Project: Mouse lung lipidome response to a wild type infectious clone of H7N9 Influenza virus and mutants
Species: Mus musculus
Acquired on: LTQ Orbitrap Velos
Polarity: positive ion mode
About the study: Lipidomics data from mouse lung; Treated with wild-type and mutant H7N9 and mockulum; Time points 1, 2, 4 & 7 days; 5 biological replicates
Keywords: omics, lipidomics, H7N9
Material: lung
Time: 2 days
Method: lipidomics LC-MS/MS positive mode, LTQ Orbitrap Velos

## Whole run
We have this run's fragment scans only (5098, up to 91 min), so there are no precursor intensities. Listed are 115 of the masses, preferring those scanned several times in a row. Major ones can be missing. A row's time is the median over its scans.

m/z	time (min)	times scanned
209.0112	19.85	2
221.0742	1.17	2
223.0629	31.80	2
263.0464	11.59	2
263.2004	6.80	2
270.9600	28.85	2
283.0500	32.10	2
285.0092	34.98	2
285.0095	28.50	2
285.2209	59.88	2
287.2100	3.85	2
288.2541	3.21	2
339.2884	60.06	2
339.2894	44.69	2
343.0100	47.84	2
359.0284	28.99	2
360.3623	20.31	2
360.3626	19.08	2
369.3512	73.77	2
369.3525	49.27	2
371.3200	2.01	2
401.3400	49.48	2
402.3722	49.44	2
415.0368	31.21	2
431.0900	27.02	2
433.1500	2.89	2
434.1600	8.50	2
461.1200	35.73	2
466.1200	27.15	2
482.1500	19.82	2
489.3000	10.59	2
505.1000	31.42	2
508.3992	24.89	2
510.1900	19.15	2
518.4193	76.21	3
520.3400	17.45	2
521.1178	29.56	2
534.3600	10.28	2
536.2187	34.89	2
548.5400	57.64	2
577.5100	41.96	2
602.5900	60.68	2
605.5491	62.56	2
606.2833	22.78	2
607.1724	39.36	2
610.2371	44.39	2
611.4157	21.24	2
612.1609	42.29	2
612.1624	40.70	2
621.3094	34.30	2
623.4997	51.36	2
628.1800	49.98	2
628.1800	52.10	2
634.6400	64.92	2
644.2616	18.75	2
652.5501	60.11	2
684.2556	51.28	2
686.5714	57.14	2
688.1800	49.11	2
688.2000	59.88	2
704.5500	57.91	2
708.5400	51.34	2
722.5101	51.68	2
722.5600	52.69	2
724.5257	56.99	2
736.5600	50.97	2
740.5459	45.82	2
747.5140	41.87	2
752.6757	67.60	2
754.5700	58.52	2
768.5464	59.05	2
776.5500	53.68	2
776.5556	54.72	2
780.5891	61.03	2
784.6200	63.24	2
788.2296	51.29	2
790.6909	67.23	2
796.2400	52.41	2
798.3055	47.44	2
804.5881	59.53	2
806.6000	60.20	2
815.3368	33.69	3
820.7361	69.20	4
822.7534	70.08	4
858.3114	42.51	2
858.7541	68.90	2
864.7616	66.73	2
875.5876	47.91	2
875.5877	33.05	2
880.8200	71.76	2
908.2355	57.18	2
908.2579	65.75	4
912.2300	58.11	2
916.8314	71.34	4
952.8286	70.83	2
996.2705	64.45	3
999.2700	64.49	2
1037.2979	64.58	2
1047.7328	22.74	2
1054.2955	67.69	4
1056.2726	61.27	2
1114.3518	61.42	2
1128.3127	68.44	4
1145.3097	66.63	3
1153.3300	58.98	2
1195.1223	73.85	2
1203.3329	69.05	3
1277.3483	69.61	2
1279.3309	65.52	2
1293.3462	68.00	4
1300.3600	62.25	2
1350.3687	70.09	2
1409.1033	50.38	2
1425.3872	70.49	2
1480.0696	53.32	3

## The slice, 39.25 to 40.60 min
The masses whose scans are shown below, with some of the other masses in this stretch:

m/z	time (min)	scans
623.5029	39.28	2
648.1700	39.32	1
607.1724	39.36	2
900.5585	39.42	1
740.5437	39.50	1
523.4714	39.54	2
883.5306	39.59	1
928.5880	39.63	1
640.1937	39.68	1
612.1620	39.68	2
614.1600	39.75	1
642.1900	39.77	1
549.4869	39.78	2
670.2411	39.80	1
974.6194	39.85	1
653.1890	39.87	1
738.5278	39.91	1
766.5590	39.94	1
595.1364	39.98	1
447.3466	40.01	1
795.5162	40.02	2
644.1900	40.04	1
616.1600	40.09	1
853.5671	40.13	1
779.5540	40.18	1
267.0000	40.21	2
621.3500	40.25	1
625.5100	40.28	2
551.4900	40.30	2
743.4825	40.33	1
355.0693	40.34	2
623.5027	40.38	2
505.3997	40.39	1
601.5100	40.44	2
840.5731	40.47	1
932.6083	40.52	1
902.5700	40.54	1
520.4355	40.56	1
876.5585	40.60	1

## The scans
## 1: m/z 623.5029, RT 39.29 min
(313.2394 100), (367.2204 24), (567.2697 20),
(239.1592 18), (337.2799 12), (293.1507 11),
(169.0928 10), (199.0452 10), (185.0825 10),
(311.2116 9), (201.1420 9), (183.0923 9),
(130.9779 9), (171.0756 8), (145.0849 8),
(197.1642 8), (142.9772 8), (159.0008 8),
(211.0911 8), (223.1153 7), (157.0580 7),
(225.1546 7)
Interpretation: The ion is C41H67O4+. A better scan would help confirm this.

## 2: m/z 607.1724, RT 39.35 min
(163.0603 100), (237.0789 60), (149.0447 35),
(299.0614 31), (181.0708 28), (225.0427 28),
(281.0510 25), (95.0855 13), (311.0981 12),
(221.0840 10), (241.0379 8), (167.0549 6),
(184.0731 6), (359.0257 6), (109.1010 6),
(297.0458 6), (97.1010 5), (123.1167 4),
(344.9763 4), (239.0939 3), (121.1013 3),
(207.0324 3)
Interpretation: Fragments with one fitting formula: 109.1010 C8H13+, 97.1010 C7H13+, 95.0855 C7H11+. Formula: undetermined. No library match.

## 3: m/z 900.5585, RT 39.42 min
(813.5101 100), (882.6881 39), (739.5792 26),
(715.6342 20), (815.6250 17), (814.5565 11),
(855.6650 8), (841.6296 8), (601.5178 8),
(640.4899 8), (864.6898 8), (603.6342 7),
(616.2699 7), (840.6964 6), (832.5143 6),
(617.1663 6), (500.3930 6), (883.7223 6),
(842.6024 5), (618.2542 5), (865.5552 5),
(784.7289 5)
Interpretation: The ion is C47H83NO13P+. This ion alone may not settle the call.

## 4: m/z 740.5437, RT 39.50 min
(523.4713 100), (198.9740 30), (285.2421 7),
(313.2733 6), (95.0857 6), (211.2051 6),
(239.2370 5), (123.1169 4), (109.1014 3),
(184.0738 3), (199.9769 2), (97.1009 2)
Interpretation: Candidate ion formulas, none certain: C45H74NO7+ 0.62; C38H79NO10P+ 0.24. If right, neutral C45H73NO7, [M+H]+. Under C45H74NO7+: assigned product ions: 523.4713 C33H63O4+, 313.2733 C19H37O3+, 285.2421 C17H33O3+, 239.2370 C16H31O+, 211.2051 C14H27O+, 95.0857 C7H11+. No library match.

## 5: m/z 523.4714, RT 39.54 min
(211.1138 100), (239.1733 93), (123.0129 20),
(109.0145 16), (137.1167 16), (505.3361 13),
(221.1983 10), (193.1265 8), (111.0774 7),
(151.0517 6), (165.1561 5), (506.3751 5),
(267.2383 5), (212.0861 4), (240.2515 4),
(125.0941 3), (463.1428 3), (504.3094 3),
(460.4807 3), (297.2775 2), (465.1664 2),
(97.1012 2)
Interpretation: The ion is C33H63O4+. A better scan would help confirm this.

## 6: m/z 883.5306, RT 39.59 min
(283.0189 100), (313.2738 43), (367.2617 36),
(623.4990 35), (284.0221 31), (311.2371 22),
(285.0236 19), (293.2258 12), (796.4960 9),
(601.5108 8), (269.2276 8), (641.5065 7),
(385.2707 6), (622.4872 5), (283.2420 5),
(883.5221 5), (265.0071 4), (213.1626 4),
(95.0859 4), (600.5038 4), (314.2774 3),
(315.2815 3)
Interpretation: A weak lead: PI 36:3, C45H81O13P, [M+Na]+. Confidence 0.56.
Peak formulas, by exact mass:
  265.0071: C6H11NaO8P+
  269.2276: C20H29+
  283.0189: C6H13NaO9P+
  283.2420: C21H31+
  293.2258: C22H29+
  311.2371: C22H31O+
  313.2738: C19H37O3+
  883.5221: C45H81NaO13P+ (precursor)

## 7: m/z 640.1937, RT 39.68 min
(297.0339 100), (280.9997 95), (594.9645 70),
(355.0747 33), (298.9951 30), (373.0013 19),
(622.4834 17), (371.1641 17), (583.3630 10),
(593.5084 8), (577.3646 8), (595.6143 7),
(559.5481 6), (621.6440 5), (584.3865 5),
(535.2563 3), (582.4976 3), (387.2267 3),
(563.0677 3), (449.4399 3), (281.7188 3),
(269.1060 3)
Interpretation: Likely siloxane background ion. A better scan would help confirm this. Confidence 0.89.

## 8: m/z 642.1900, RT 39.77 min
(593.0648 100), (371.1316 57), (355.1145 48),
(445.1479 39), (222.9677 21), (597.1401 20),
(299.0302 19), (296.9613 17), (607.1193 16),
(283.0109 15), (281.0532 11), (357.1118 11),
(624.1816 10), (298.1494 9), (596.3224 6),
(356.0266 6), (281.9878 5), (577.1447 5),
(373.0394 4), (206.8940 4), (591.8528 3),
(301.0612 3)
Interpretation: Ion formula probably C29H37N3NaO8S2+. Confidence 0.66.
Peak formulas, by exact mass:
  281.0532: C13H10N2NaO4+
  296.9613: C8H6N2NaO5S2+
  356.0266: C14H14NO6S2+
  624.1816: C29H35N3NaO7S2+ (loss of H2O)

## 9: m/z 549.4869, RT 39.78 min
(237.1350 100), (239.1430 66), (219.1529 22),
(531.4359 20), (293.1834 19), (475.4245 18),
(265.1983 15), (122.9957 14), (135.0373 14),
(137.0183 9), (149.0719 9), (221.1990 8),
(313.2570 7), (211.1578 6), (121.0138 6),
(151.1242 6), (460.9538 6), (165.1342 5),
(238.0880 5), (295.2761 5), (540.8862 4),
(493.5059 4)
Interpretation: The ion is C35H65O4+. A better scan would help confirm this.

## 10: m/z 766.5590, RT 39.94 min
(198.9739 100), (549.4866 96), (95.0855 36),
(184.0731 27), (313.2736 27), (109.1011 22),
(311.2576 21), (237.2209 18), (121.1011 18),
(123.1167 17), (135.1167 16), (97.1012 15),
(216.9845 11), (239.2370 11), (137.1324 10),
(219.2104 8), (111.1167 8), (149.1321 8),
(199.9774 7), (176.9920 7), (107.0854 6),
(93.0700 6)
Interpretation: Ion formula probably C40H81NO10P+. Confidence 0.54.
Peak formulas, by exact mass:
  93.0700: C7H9+
  95.0855: C7H11+
  97.1012: C7H13+
  107.0854: C8H11+
  109.1011: C8H13+
  111.1167: C8H15+
  121.1011: C9H13+
  123.1167: C9H15+
  135.1167: C10H15+
  137.1324: C10H17+
  149.1321: C11H17+
  184.0731: C5H15NO4P+
  219.2104: C16H27+
  237.2209: C16H29O+
  239.2370: C16H31O+
  311.2576: C19H35O3+
  313.2736: C19H37O3+
  549.4866: C35H65O4+

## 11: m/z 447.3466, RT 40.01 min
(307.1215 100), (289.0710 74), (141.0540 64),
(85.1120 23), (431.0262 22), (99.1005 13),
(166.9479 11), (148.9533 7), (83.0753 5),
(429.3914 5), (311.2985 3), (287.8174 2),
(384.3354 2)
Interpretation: Ion formula probably C28H47O4+. A better scan would help confirm this. Some main peaks are unassigned, so the spectrum may be mixed.

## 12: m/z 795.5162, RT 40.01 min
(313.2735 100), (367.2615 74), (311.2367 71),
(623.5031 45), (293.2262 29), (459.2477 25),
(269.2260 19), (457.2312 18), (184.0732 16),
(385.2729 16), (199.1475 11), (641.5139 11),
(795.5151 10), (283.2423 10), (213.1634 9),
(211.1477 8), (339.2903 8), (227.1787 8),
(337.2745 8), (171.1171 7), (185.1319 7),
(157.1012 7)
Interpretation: Ion C44H76O10P+, likely [M+H-H2O]+ of C44H77O11P; structure open. Confidence 0.96. Class: Glycerophospholipids.
Peak formulas, by exact mass:
  157.1012: C12H13+
  171.1171: C13H15+
  185.1319: C14H17+
  199.1475: C15H19+
  211.1477: C16H19+
  213.1634: C16H21+
  227.1787: C17H23+
  269.2260: C20H29+
  283.2423: C21H31+
  293.2262: C22H29+
  311.2367: C22H31O+
  313.2735: C19H37O3+
  337.2745: C21H37O3+
  339.2903: C21H39O3+
  795.5151: C44H76O10P+ (precursor)

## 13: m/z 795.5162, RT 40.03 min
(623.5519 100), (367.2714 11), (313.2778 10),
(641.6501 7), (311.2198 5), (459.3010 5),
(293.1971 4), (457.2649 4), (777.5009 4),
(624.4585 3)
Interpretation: The ion is C44H76O10P+. A better scan would help confirm this.

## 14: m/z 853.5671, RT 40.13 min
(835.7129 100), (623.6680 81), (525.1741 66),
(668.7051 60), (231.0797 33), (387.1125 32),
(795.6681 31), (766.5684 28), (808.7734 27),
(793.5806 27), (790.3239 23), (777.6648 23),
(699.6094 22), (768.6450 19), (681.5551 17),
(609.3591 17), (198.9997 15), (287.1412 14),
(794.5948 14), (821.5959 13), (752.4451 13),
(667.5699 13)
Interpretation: Ion formula probably C46H82N2O10P+. This ion alone may not settle the call. Some main peaks are unassigned, so the spectrum may be mixed.

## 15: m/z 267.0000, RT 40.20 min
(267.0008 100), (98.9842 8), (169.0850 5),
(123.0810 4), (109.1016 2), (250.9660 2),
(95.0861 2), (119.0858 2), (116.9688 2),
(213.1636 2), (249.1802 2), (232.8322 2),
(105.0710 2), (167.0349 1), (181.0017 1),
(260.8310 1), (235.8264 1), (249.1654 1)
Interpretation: Formula: undetermined. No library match.

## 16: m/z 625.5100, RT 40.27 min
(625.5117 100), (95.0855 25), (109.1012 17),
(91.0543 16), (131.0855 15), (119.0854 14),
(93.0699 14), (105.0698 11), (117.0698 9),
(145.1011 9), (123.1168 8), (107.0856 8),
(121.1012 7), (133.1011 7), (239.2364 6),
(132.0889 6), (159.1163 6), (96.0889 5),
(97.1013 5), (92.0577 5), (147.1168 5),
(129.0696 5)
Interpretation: Fragments with one fitting formula: 159.1163 C12H15+, 147.1168 C11H15+, 145.1011 C11H13+, 133.1011 C10H13+, 131.0855 C10H11+, 129.0696 C10H9+, 123.1168 C9H15+, 121.1012 C9H13+, 119.0854 C9H11+, 117.0698 C9H9+, 109.1012 C8H13+, 107.0856 C8H11+, 105.0698 C8H9+, 97.1013 C7H13+, 95.0855 C7H11+, 93.0699 C7H9+, 91.0543 C7H7+. Often a marker: 91.0543 (benzyl or tropylium); isomers are possible. Formula: undetermined. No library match.

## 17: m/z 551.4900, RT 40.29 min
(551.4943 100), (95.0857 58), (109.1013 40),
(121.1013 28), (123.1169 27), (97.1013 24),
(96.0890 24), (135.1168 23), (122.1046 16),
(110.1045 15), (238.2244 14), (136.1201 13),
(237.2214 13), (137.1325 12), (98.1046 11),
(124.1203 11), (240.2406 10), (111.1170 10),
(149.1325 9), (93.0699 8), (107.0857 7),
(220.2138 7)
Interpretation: Fragments with one fitting formula: 149.1325 C11H17+, 137.1325 C10H17+, 135.1168 C10H15+, 123.1169 C9H15+, 121.1013 C9H13+, 111.1170 C8H15+, 109.1013 C8H13+, 107.0857 C8H11+, 97.1013 C7H13+, 95.0857 C7H11+, 93.0699 C7H9+. Formula: undetermined. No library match.

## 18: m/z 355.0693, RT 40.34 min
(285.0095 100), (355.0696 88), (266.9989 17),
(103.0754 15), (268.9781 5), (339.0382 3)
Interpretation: Likely siloxane background ion. Confidence 0.95.

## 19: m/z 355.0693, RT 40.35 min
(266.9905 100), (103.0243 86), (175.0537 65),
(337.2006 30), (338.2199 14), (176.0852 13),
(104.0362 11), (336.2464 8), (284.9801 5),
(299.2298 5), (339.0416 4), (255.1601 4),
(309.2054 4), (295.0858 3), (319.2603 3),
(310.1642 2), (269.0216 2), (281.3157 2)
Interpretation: Likely siloxane background ion. A better scan would help confirm this. Confidence 0.93.

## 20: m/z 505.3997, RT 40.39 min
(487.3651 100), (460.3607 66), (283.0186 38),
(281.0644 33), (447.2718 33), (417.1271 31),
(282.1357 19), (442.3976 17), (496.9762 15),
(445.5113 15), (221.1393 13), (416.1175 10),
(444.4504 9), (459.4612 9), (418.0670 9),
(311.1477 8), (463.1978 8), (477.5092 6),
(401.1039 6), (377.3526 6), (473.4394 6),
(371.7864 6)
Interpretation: Ion formula probably C30H53N2O4+. A better scan would help confirm this. Some main peaks are unassigned, so the spectrum may be mixed.

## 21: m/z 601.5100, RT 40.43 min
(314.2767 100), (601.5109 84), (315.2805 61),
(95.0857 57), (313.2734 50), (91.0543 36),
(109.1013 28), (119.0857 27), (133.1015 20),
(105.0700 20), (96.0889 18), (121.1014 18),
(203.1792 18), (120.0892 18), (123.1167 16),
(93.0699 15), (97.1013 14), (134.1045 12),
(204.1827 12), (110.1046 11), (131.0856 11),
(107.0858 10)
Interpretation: Fragments with one fitting formula: 133.1015 C10H13+, 131.0856 C10H11+, 123.1167 C9H15+, 121.1014 C9H13+, 119.0857 C9H11+, 109.1013 C8H13+, 107.0858 C8H11+, 105.0700 C8H9+, 97.1013 C7H13+, 95.0857 C7H11+, 93.0699 C7H9+, 91.0543 C7H7+. Often a marker: 91.0543 (benzyl or tropylium); isomers are possible. Formula: undetermined. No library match.

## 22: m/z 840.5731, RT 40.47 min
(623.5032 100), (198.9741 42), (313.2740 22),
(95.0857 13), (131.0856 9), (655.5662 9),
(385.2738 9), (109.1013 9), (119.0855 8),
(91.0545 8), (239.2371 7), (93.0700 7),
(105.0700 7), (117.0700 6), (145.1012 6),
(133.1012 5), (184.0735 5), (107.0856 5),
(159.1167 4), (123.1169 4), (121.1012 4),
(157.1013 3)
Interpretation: Ion formula probably C46H83NO10P+. Confidence 0.66.
Peak formulas, by exact mass:
  91.0545: C7H7+
  93.0700: C7H9+
  95.0857: C7H11+
  105.0700: C8H9+
  107.0856: C8H11+
  109.1013: C8H13+
  117.0700: C9H9+
  119.0855: C9H11+
  131.0856: C10H11+
  133.1012: C10H13+
  145.1012: C11H13+
  159.1167: C12H15+
  184.0735: C5H15NO4P+
  239.2371: C16H31O+
  313.2740: C19H37O3+
  385.2738: C25H37O3+
  655.5662: C43H75O4+ (loss of C3H8NO6P)

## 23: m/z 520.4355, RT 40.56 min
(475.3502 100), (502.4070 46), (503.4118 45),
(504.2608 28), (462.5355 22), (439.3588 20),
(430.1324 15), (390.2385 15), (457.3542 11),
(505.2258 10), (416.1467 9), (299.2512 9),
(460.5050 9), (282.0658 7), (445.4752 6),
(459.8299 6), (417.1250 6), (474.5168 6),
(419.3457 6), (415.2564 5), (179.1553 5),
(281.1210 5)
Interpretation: Ion formula probably C32H58NO4+. Some main peaks are unassigned, so the spectrum may be mixed.

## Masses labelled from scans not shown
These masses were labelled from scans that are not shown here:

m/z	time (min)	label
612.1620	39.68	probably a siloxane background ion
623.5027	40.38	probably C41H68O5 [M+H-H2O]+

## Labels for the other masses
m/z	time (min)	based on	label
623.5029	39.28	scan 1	probably C41H67O4+
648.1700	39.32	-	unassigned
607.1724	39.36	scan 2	unassigned
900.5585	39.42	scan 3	probably C47H83NO13P+
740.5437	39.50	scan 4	unassigned
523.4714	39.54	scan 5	probably C33H63O4+
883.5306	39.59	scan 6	tentatively PI 36:3, C45H81O13P [M+Na]+
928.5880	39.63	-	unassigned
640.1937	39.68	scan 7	probably a siloxane background ion
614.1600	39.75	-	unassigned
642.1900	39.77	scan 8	tentatively C29H37N3NaO8S2+
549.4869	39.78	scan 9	probably C35H65O4+
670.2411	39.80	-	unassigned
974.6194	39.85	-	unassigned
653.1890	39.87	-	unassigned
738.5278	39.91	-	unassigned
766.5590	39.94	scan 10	tentatively C40H81NO10P+
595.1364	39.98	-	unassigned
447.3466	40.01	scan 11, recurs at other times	tentatively C28H47O4+ (the spectrum may be mixed) (perhaps background, or a peak's tail)
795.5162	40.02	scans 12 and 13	probably C44H77O11P [M+H-H2O]+
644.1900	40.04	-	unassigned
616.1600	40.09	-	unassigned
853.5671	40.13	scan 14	tentatively C46H82N2O10P+ (the spectrum may be mixed)
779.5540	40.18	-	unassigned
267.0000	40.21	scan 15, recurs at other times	unassigned (perhaps background, or a peak's tail)
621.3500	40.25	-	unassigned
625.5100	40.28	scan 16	unassigned
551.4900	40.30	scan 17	unassigned
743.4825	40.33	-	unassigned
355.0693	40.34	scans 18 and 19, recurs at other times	probably a siloxane background ion (perhaps background, or a peak's tail)
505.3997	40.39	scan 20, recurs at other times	tentatively C30H53N2O4+ (the spectrum may be mixed) (perhaps background, or a peak's tail)
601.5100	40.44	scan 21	unassigned
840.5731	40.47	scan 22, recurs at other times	tentatively C46H83NO10P+ (perhaps background, or a peak's tail)
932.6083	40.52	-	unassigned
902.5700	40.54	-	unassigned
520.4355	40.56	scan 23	tentatively C32H58NO4+ (the spectrum may be mixed)
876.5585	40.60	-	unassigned